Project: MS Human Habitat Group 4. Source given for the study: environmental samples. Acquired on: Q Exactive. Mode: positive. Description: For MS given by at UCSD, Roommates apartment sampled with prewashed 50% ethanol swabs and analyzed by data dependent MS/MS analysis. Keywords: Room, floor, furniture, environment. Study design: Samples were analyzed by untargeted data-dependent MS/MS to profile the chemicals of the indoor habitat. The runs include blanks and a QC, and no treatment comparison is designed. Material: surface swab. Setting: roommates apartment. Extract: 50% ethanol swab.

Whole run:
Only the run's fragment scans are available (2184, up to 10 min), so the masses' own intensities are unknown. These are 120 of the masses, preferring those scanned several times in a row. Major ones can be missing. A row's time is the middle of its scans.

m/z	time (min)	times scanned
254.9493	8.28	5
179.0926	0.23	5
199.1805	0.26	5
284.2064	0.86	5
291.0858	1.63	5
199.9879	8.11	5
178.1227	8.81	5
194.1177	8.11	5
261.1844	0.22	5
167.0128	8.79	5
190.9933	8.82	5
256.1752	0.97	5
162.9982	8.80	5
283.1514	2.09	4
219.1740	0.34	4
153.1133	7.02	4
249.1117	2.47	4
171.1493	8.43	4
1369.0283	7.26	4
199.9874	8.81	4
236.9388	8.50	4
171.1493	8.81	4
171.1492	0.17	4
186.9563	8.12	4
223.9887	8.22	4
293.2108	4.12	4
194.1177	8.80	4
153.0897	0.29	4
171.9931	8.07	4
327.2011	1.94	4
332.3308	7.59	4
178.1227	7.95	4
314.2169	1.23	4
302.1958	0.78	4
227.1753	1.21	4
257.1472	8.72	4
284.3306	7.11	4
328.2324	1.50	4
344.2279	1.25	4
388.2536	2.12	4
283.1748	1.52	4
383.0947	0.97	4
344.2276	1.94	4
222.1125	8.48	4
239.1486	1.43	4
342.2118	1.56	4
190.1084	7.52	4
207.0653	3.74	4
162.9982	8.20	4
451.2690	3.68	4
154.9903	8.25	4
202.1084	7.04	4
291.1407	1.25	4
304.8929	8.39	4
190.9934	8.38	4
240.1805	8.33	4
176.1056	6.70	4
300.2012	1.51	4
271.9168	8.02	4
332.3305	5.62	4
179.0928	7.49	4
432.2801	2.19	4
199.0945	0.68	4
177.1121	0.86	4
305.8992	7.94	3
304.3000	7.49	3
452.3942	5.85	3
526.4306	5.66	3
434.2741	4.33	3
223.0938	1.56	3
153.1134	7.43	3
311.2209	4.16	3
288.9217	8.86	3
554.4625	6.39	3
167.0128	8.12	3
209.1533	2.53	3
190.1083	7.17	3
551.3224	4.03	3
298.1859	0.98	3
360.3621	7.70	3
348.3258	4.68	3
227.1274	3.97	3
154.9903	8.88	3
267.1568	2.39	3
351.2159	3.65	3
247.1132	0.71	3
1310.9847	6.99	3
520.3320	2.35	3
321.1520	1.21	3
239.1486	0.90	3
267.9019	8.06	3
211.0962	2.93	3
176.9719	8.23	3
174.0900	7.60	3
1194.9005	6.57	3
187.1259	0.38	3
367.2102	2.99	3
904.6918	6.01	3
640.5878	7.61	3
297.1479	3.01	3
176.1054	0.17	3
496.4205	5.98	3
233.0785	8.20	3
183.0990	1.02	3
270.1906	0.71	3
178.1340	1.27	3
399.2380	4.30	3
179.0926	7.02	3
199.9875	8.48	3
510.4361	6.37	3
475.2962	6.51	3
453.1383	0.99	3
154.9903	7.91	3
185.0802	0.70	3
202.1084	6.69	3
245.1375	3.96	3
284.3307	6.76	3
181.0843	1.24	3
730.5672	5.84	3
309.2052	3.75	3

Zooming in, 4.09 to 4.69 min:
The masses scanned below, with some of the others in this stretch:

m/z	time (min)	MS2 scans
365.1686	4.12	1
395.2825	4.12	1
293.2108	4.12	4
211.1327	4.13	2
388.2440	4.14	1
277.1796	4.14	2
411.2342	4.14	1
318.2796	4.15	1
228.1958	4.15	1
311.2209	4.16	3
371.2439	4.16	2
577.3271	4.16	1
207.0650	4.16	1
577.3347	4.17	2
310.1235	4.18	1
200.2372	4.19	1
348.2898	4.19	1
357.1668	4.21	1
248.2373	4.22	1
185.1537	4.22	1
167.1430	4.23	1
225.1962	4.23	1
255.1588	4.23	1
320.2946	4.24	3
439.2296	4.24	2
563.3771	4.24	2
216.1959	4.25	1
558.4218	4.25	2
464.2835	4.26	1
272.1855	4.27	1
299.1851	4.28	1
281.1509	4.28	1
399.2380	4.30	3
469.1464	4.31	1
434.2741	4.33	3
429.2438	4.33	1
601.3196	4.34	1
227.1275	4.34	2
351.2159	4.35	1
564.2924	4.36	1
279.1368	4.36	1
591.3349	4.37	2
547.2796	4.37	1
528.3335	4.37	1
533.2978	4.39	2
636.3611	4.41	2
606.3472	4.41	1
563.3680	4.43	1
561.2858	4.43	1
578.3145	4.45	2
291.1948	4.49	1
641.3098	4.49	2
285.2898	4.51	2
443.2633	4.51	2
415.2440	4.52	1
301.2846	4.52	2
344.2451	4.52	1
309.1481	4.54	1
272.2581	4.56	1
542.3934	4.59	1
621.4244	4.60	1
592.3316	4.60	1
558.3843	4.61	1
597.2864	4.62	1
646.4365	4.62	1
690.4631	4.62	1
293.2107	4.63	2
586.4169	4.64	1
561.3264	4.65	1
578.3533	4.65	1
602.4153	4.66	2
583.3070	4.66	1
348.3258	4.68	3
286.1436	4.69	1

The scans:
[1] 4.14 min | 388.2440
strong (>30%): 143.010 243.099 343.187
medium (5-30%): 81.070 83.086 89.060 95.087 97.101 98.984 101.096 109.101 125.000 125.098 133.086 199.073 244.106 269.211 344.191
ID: Likely formula C16H35O7P ([M+NH4]+, ion C16H39NO7P+).
Peak assignments:
  343.187 C14H32O7P+ loss of C2H7N
  243.099 C8H20O6P+
  199.073 C6H16O5P+
  143.010 C2H8O5P+
  125.000 C2H6O4P+
  109.101 C8H13+
  101.096 C6H13O+
  98.984 H4O4P+
  97.101 C7H13+
  89.060 C4H9O2+
  83.086 C6H11+
  81.070 C6H9+

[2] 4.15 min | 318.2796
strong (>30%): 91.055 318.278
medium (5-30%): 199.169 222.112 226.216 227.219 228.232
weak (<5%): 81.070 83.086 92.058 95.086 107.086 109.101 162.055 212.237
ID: Likely formula C21H36NO ([M]+, ion C21H36NO+).
Candidates for C21H36NO [M]+, with the chance of each:
  CC(=O)CCCCCCCCCC[N+](C)(C)Cc1ccccc1 (in silico) 20%
  benzyl-dodecanoyl-dimethylazanium, CCCCCCCCCCCC(=O)[N+](C)(C)Cc1ccccc1 3%
  none of these 77%
Peak assignments:
  318.278 C21H36NO+ (precursor)
  228.232 C14H30NO+ loss of C7H6
  226.216 C14H28NO+ loss of C7H8
  212.237 C14H30N+
  95.086 C7H11+
  91.055 C7H7+

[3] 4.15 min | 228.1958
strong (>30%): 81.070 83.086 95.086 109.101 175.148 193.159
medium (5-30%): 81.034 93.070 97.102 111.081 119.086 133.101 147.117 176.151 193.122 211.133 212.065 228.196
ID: Ion formula C13H26NO2+; adduct and structure open.
Peak assignments:
  228.196 C13H26NO2+ (precursor)
  193.159 C13H21O+ loss of H2O + NH3
  175.148 C13H19+ loss of 2 H2O + NH3
  147.117 C11H15+
  119.086 C9H11+
  111.081 C7H11O+
  109.101 C8H13+
  97.102 C7H13+
  95.086 C7H11+
  93.070 C7H9+
  83.086 C6H11+
  81.070 C6H9+
  81.034 C5H5O+

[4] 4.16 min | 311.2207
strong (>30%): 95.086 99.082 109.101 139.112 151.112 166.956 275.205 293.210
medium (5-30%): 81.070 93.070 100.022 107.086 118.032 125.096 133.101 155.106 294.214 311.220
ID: Ion formula C18H31O4+; adduct and structure open.
Peak assignments:
  311.220 C18H31O4+ (precursor)
  293.210 C18H29O3+ loss of H2O
  155.106 C9H15O2+
  151.112 C10H15O+
  139.112 C9H15O+
  125.096 C8H13O+
  109.101 C8H13+
  107.086 C8H11+
  95.086 C7H11+
  93.070 C7H9+
  81.070 C6H9+

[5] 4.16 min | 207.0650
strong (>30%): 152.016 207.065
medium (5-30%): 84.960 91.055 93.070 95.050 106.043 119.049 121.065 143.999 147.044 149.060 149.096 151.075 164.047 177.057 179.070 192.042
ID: Ion formula C11H11O4+; adduct and structure open.
Peak assignments:
  207.065 C11H11O4+ (precursor)
  192.042 C10H8O4+•
  179.070 C10H11O3+ loss of CO
  164.047 C9H8O3+•
  151.075 C9H11O2+ loss of C2O2
  149.060 C9H9O2+ loss of C2H2O2
  147.044 C9H7O2+ loss of C2H4O2
  121.065 C8H9O+ loss of C3H2O3
  119.049 C8H7O+ loss of C3H4O3
  95.050 C6H7O+
  93.070 C7H9+
  91.055 C7H7+

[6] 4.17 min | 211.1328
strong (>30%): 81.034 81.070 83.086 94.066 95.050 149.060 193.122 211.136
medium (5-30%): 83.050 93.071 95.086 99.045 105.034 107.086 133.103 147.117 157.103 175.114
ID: Likely formula C12H18O3 ([M+H]+, ion C12H19O3+).
Candidates for C12H18O3 [M+H]+, with the chance of each:
  2-furan-octanoic acid, O=C(O)CCCCCCCc1ccco1 11%
  none of these 89%
Peak assignments:
  193.122 C12H17O2+ loss of H2O
  149.060 C9H9O2+
  147.117 C11H15+ loss of CH2O2 + H2O
  107.086 C8H11+
  105.034 C7H5O+
  95.086 C7H11+
  95.050 C6H7O+
  83.086 C6H11+
  83.050 C5H7O+
  81.070 C6H9+
  81.034 C5H5O+

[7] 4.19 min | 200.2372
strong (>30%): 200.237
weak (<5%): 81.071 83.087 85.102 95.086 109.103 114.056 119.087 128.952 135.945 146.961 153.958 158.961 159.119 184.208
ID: Best ion formula, uncertain: C13H30N+. Possibly formed in the source.

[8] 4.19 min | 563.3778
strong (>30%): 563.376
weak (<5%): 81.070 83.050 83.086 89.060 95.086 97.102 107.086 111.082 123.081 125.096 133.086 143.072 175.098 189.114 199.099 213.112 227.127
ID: Best ion formula, uncertain: C27H56NaO10+. This ion alone may not settle the call.
Peak assignments:
  563.376 C27H56NaO10+ (precursor)
  227.127 C12H19O4+
  213.112 C11H17O4+
  175.098 C8H15O4+
  125.096 C8H13O+
  123.081 C8H11O+
  107.086 C8H11+
  97.102 C7H13+
  95.086 C7H11+
  89.060 C4H9O2+
  83.086 C6H11+
  83.050 C5H7O+
  81.070 C6H9+

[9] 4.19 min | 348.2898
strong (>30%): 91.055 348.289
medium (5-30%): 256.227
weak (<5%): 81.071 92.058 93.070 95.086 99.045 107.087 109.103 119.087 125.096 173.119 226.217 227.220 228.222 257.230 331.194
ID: Likely formula C22H38NO2 ([M]+, ion C22H38NO2+). A better scan would help confirm this.
Candidates for C22H38NO2 [M]+, with the chance of each:
  C[N+](C)(CCCCCCCCCCCCC(=O)O)Cc1ccccc1 (in silico) 13%
  Benzyl-(1-methoxycarbonyl-undecyl)-dimethyl-ammonium, CCCCCCCCCCC(C(=O)OC)[N+](C)(C)Cc1ccccc1 6%
  none of these 81%
Peak assignments:
  348.289 C22H38NO2+ (precursor)
  256.227 C15H30NO2+ loss of C7H8
  226.217 C14H28NO+
  125.096 C8H13O+
  95.086 C7H11+
  93.070 C7H9+
  91.055 C7H7+
  81.071 C6H9+

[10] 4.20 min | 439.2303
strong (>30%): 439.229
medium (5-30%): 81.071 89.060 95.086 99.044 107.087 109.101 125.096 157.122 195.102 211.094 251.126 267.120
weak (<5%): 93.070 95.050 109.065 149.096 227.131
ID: Likely formula C21H36O8 ([M+Na]+, ion C21H36NaO8+). A better scan would help confirm this.
Peak assignments:
  439.229 C21H36NaO8+ (precursor)
  267.120 C12H20NaO5+
  251.126 C12H20NaO4+
  211.094 C9H16NaO4+
  195.102 C11H15O3+
  157.122 C9H17O2+
  149.096 C10H13O+
  125.096 C8H13O+
  109.101 C8H13+
  109.065 C7H9O+
  99.044 C5H7O2+
  95.086 C7H11+
  95.050 C6H7O+
  93.070 C7H9+
  89.060 C4H9O2+
  81.071 C6H9+

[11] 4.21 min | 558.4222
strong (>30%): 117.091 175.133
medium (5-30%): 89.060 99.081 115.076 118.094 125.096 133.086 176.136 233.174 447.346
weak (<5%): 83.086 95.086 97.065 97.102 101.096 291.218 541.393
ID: Tentatively PPG (9), CC(O)COC(C)COC(C)COC(C)COC(C)COC(C)COC(C)COC(C)COC(C)CO or a related isomer (C27H56O10, [M+NH4]+).
Candidates for C27H56O10 [M+NH4]+, with the chance of each:
  PPG (9), CC(O)COC(C)COC(C)COC(C)COC(C)COC(C)COC(C)COC(C)COC(C)CO 35%
  none of these 65%
Peak assignments:
  541.393 C27H57O10+ loss of NH3
  233.174 C12H25O4+
  175.133 C9H19O3+
  125.096 C8H13O+
  117.091 C6H13O2+
  115.076 C6H11O2+
  99.081 C6H11O+
  97.102 C7H13+
  95.086 C7H11+
  89.060 C4H9O2+
  83.086 C6H11+

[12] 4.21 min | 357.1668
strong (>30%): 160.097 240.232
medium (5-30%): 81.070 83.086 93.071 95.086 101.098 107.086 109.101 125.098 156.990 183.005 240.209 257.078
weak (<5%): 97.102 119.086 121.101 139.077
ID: Low-mass fragments fit 109.101 C8H13+, 107.086 C8H11+, 95.086 C7H11+, 83.086 C6H11+, 81.070 C6H9+. No formula scored well. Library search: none.

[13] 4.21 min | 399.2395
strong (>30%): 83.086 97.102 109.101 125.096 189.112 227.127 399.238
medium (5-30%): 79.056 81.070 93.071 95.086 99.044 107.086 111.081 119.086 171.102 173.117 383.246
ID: Appears at about the same time as scan 10, and the two masses fit one molecule, C21H36O8, as [M+Na]+ there and [M+H-H2O]+ here. That would make the ion C21H35O7+.
Peak assignments:
  399.238 C21H35O7+ (precursor)
  227.127 C12H19O4+
  189.112 C9H17O4+
  173.117 C9H17O3+
  171.102 C9H15O3+
  125.096 C8H13O+
  119.086 C9H11+
  111.081 C7H11O+
  109.101 C8H13+
  107.086 C8H11+
  99.044 C5H7O2+
  97.102 C7H13+
  95.086 C7H11+
  83.086 C6H11+
  81.070 C6H9+

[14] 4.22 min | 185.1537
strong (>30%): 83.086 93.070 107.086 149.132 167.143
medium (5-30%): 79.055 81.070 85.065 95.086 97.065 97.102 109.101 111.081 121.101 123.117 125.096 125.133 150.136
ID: Ion formula C11H21O2+; adduct and structure open.
Peak assignments:
  167.143 C11H19O+ loss of H2O
  149.132 C11H17+ loss of 2 H2O
  125.133 C9H17+ loss of C2H4O2
  125.096 C8H13O+ loss of C3H8O
  123.117 C9H15+ loss of C2H6O2
  121.101 C9H13+
  111.081 C7H11O+ loss of C4H10O
  109.101 C8H13+ loss of C3H8O2
  107.086 C8H11+
  97.102 C7H13+ loss of C4H8O2
  97.065 C6H9O+ loss of C5H12O
  95.086 C7H11+ loss of C4H10O2
  93.070 C7H9+
  85.065 C5H9O+
  83.086 C6H11+
  81.070 C6H9+
  79.055 C6H7+

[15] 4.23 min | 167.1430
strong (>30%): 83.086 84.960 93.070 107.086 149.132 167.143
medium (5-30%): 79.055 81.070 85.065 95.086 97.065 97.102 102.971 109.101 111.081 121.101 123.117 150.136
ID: Ion formula C11H19O+; adduct and structure open. Possibly formed in the source.
Peak assignments:
  167.143 C11H19O+ (precursor)
  149.132 C11H17+ loss of H2O
  123.117 C9H15+ loss of C2H4O
  121.101 C9H13+ loss of C2H6O
  111.081 C7H11O+ loss of C4H8
  109.101 C8H13+ loss of C3H6O
  107.086 C8H11+ loss of C3H8O
  97.102 C7H13+ loss of C4H6O
  97.065 C6H9O+ loss of C5H10
  95.086 C7H11+ loss of C4H8O
  93.070 C7H9+ loss of C4H10O
  85.065 C5H9O+ loss of C6H10
  83.086 C6H11+ loss of C5H8O
  81.070 C6H9+ loss of C5H10O
  79.055 C6H7+ loss of C5H12O

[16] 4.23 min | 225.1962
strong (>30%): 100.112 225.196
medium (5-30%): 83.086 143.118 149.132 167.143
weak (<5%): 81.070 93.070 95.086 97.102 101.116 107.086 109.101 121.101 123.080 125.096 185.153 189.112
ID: [M+H]+ of C13H24N2O, probably Dicyclohexylurea, O=C(NC1CCCCC1)NC1CCCCC1.
Candidates for C13H24N2O [M+H]+, with the chance of each:
  Dicyclohexylurea, O=C(NC1CCCCC1)NC1CCCCC1 79%
  none of these 21%
Peak assignments:
  225.196 C13H25N2O+ (precursor)
  167.143 C11H19O+ loss of C2H6N2
  149.132 C11H17+ loss of C2H8N2O
  143.118 C7H15N2O+ from *NC(=O)NC1CCCCC1
  125.096 C8H13O+
  123.080 C8H11O+
  121.101 C9H13+
  109.101 C8H13+
  107.086 C8H11+
  100.112 C6H14N+ from *NC1CCCCC1
  97.102 C7H13+
  95.086 C7H11+
  93.070 C7H9+
  83.086 C6H11+ from *C1CCCCC1
  81.070 C6H9+

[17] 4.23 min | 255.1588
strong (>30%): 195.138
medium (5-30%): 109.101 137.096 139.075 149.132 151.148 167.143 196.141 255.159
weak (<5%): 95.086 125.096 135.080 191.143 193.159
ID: Ion formula C14H23O4+; adduct and structure open.
Peak assignments:
  255.159 C14H23O4+ (precursor)
  195.138 C12H19O2+ loss of C2H4O2
  191.143 C13H19O+ loss of CH2O2 + H2O
  167.143 C11H19O+ loss of C3H4O3
  151.148 C11H19+
  149.132 C11H17+
  139.075 C8H11O2+
  137.096 C9H13O+
  125.096 C8H13O+
  109.101 C8H13+
  95.086 C7H11+

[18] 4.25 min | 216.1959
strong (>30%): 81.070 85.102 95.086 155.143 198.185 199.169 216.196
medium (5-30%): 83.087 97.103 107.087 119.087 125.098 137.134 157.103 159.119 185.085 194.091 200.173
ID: Likely formula C12H25NO2 ([M+H]+, ion C12H26NO2+).
Candidates for C12H25NO2 [M+H]+, with the chance of each:
  NAE 10:0, CCCCCCCCCC(=O)NCCO 46%
  2-aminoethyl decanoate, CCCCCCCCCC(=O)OCCN 6%
  none of these 48%
Peak assignments:
  216.196 C12H26NO2+ (precursor)
  199.169 C12H23O2+ loss of NH3
  198.185 C12H24NO+ loss of H2O
  155.143 C10H19O+ loss of C2H7NO
  95.086 C7H11+
  85.102 C6H13+
  81.070 C6H9+

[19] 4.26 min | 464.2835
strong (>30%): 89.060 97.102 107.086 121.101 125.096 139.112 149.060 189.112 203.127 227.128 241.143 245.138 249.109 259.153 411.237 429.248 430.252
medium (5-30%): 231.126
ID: Ion formula C22H42NO9+; adduct and structure open.
Peak assignments:
  429.248 C22H37O8+ loss of H2O + NH3
  411.237 C22H35O7+ loss of 2 H2O + NH3
  259.153 C13H23O5+
  245.138 C12H21O5+
  241.143 C13H21O4+
  231.126 C14H17NO2+•
  227.128 C12H19O4+
  203.127 C10H19O4+
  189.112 C9H17O4+
  149.060 C9H9O2+
  139.112 C9H15O+
  125.096 C8H13O+
  121.101 C9H13+
  107.086 C8H11+
  97.102 C7H13+
  89.060 C4H9O2+

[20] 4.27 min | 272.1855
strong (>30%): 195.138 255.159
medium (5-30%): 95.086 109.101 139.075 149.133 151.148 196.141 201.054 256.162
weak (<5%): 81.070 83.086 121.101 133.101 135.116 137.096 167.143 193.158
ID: Ion formula C14H26NO4+; adduct and structure open.
Peak assignments:
  255.159 C14H23O4+ loss of NH3
  195.138 C12H19O2+ loss of C2H7NO2
  151.148 C11H19+
  149.133 C11H17+
  139.075 C8H11O2+
  137.096 C9H13O+
  109.101 C8H13+
  95.086 C7H11+
  81.070 C6H9+

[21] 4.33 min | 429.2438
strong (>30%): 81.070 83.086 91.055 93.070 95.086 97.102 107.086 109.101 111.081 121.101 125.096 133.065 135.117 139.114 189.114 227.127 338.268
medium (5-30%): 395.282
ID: Low-mass fragments fit 135.117 C10H15+, 125.096 C8H13O+, 121.101 C9H13+, 111.081 C7H11O+, 109.101 C8H13+, 107.086 C8H11+, 97.102 C7H13+, 95.086 C7H11+, 93.070 C7H9+, 91.055 C7H7+, 83.086 C6H11+, 81.070 C6H9+. Commonly read as 91.055 (benzyl or tropylium), though other structures fit. Tentative formulas, best first: C17H37N2O10+, score 0.27. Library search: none.

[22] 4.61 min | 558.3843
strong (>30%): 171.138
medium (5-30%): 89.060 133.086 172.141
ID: [M+NH4]+ of C26H52O11, probably CCCCCCCC(=O)OCCOCCOCCOCCOCCOCCOCCOCCOCCO.
Candidates for C26H52O11 [M+NH4]+, with the chance of each:
  CCCCCCCC(=O)OCCOCCOCCOCCOCCOCCOCCOCCOCCO 74%
  CCCCC(CC)C(=O)OCCOCCOCCOCCOCCOCCOCCOCCOCCO 5%
  none of these 21%
Peak assignments:
  171.138 C10H19O2+ from *CCOC(=O)CCCCCCC
  89.060 C4H9O2+ from *CCOCCO

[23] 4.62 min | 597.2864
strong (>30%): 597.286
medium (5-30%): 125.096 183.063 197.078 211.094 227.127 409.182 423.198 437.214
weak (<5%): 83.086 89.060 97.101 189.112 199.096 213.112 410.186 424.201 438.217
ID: Best ion formula, uncertain: C28H46NaO12+.
Peak assignments:
  597.286 C28H46NaO12+ (precursor)
  437.214 C21H34NaO8+
  423.198 C20H32NaO8+
  409.182 C19H30NaO8+
  227.127 C12H19O4+
  213.112 C11H17O4+
  211.094 C9H16NaO4+
  199.096 C10H15O4+
  197.078 C8H14NaO4+
  189.112 C9H17O4+
  183.063 C7H12NaO4+
  125.096 C8H13O+
  97.101 C7H13+
  89.060 C4H9O2+
  83.086 C6H11+

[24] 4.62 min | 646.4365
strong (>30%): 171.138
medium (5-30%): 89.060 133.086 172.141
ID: [M+NH4]+ of C30H60O13, probably CCCCCCCC(=O)OCCOCCOCCOCCOCCOCCOCCOCCOCCOCCOCCO.
Candidates for C30H60O13 [M+NH4]+, with the chance of each:
  CCCCCCCC(=O)OCCOCCOCCOCCOCCOCCOCCOCCOCCOCCOCCO 73%
  CCCCC(CC)C(=O)OCCOCCOCCOCCOCCOCCOCCOCCOCCOCCOCCO 7%
  none of these 20%
Peak assignments:
  171.138 C10H19O2+ from *CCOC(=O)CCCCCCC
  89.060 C4H9O2+ from *CCOCCO

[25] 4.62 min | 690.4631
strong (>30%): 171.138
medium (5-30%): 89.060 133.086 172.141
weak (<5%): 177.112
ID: [M+NH4]+ of C32H64O14, probably CCCCCCCC(=O)OCCOCCOCCOCCOCCOCCOCCOCCOCCOCCOCCOCCO. Class: Fatty Acyls.
Candidates for C32H64O14 [M+NH4]+, with the chance of each:
  CCCCCCCC(=O)OCCOCCOCCOCCOCCOCCOCCOCCOCCOCCOCCOCCO 77%
  none of these 23%
Peak assignments:
  171.138 C10H19O2+ from *CCOC(=O)CCCCCCC
  89.060 C4H9O2+ from *CCOCCO

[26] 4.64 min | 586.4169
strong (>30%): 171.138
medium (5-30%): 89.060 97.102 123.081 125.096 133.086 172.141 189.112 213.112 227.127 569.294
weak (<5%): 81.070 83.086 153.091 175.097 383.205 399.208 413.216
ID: Low-mass fragments fit 125.096 C8H13O+, 123.081 C8H11O+, 97.102 C7H13+, 89.060 C4H9O2+. Commonly read as 89.060 (polyethylene glycol unit), though other structures fit. Tentative formulas, best first: C28H60NO11+, score 0.10. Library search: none.

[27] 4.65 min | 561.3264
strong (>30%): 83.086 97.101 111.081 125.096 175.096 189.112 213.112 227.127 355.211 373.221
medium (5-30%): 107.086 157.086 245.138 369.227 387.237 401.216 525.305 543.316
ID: Best ion formula, uncertain: C28H49O11+.
Peak assignments:
  543.316 C28H47O10+ loss of H2O
  525.305 C28H45O9+ loss of 2 H2O
  401.216 C20H33O8+
  387.237 C20H35O7+
  373.221 C19H33O7+
  369.227 C20H33O6+
  355.211 C19H31O6+
  245.138 C12H21O5+
  227.127 C12H19O4+
  213.112 C11H17O4+
  189.112 C9H17O4+
  175.096 C8H15O4+
  157.086 C8H13O3+
  125.096 C8H13O+
  111.081 C7H11O+
  107.086 C8H11+
  97.101 C7H13+
  83.086 C6H11+

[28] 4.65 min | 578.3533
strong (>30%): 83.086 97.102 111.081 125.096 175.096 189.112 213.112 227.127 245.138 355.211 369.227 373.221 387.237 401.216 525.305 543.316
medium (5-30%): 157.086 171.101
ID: Best ion formula, uncertain: C28H52NO11+.
Peak assignments:
  543.316 C28H47O10+ loss of H2O + NH3
  525.305 C28H45O9+ loss of 2 H2O + NH3
  401.216 C20H33O8+
  387.237 C20H35O7+
  373.221 C19H33O7+
  369.227 C20H33O6+
  355.211 C19H31O6+
  245.138 C12H21O5+
  227.127 C12H19O4+
  213.112 C11H17O4+
  189.112 C9H17O4+
  175.096 C8H15O4+
  171.101 C9H15O3+
  157.086 C8H13O3+
  125.096 C8H13O+
  111.081 C7H11O+
  97.102 C7H13+
  83.086 C6H11+

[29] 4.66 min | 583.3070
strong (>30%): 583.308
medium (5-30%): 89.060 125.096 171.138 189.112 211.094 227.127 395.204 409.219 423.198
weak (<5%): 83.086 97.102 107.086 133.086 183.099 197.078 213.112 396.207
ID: Best ion formula, uncertain: C28H48NaO11+.
Peak assignments:
  583.308 C28H48NaO11+ (precursor)
  423.198 C20H32NaO8+
  409.219 C20H34NaO7+
  395.204 C19H32NaO7+
  227.127 C12H19O4+
  213.112 C11H17O4+
  211.094 C9H16NaO4+
  197.078 C8H14NaO4+
  189.112 C9H17O4+
  183.099 C8H16NaO3+
  171.138 C10H19O2+
  125.096 C8H13O+
  107.086 C8H11+
  97.102 C7H13+
  89.060 C4H9O2+
  83.086 C6H11+

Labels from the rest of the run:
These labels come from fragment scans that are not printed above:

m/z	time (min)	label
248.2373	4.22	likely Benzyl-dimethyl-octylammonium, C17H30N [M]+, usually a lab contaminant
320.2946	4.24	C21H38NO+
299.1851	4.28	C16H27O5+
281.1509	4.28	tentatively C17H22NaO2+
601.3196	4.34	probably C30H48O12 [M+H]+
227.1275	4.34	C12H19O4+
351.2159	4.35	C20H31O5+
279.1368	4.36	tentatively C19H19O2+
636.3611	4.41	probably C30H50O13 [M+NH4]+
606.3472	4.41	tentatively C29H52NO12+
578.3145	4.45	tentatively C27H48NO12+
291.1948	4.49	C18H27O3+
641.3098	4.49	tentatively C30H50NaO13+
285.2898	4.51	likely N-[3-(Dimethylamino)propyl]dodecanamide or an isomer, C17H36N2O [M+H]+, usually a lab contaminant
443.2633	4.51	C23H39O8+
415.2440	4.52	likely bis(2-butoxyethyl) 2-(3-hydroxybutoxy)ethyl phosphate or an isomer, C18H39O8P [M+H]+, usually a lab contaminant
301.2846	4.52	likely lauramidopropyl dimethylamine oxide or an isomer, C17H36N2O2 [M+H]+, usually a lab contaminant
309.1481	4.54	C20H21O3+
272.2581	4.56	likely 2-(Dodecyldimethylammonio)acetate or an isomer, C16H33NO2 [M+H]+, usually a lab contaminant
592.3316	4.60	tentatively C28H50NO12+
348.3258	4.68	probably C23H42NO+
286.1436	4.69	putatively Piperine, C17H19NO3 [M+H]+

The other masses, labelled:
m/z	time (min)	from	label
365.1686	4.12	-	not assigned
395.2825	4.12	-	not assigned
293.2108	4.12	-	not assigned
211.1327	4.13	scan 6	probably C12H18O3 [M+H]+
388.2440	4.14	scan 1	probably C16H35O7P [M+NH4]+
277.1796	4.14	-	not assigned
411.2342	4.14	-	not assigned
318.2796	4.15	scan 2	probably C21H36NO [M]+
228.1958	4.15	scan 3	C13H26NO2+
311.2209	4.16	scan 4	C18H31O4+
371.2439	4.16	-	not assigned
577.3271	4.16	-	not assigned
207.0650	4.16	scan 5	C11H11O4+
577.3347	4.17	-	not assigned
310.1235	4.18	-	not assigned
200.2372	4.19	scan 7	tentatively C13H30N+
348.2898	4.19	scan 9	probably C22H38NO2 [M]+
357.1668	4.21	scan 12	not assigned
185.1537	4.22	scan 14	C11H21O2+
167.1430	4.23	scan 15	C11H19O+
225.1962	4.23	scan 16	likely Dicyclohexylurea, C13H24N2O [M+H]+, usually a lab contaminant
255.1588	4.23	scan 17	C14H23O4+
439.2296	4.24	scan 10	probably C21H36O8 [M+Na]+
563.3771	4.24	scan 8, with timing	probably [M+Na]+ of the molecule that gives 558.4218 (tentatively PPG (9) or an isomer), usually a lab contaminant
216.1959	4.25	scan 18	probably C12H25NO2 [M+H]+
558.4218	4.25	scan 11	tentatively PPG (9) or an isomer, C27H56O10 [M+NH4]+, usually a lab contaminant
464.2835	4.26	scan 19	C22H42NO9+
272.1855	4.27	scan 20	C14H26NO4+
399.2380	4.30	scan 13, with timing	probably [M+H-H2O]+ of the molecule that gives 439.2296 (C21H36O8)
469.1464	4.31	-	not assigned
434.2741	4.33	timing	probably [M+NH4]+ of the molecule that gives 439.2296 (C21H36O8)
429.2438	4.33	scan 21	not assigned
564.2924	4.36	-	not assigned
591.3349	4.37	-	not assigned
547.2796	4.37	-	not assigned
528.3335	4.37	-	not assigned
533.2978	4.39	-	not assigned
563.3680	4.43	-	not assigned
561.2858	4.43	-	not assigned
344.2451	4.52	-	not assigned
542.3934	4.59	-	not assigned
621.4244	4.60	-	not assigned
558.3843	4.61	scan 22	likely CCCCCCCC(=O)OCCOCCOCCOCCOCCOCCOCCOCCOCCO, C26H52O11 [M+NH4]+, usually a lab contaminant
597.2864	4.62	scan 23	tentatively C28H46NaO12+
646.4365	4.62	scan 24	likely CCCCCCCC(=O)OCCOCCOCCOCCOCCOCCOCCOCCOCCOCCOCCO, C30H60O13 [M+NH4]+, usually a lab contaminant
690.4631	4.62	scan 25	likely CCCCCCCC(=O)OCCOCCOCCOCCOCCOCCOCCOCCOCCOCCOCCOCCO, C32H64O14 [M+NH4]+, usually a lab contaminant
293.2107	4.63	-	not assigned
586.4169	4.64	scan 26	not assigned
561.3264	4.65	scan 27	tentatively C28H49O11+
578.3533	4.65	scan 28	tentatively C28H52NO11+
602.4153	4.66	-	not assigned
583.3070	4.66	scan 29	tentatively C28H48NaO11+

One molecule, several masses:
- At 4.24 min, 3 masses probably come from one molecule, C21H36O8: 439.2296 [M+Na]+, 434.2741 [M+NH4]+ and 399.2380 [M+H-H2O]+.
- At 4.25 min, 2 masses probably come from one molecule, tentatively PPG (9) or an isomer (C27H56O10), usually a lab contaminant: 558.4218 [M+NH4]+ and 563.3771 [M+Na]+.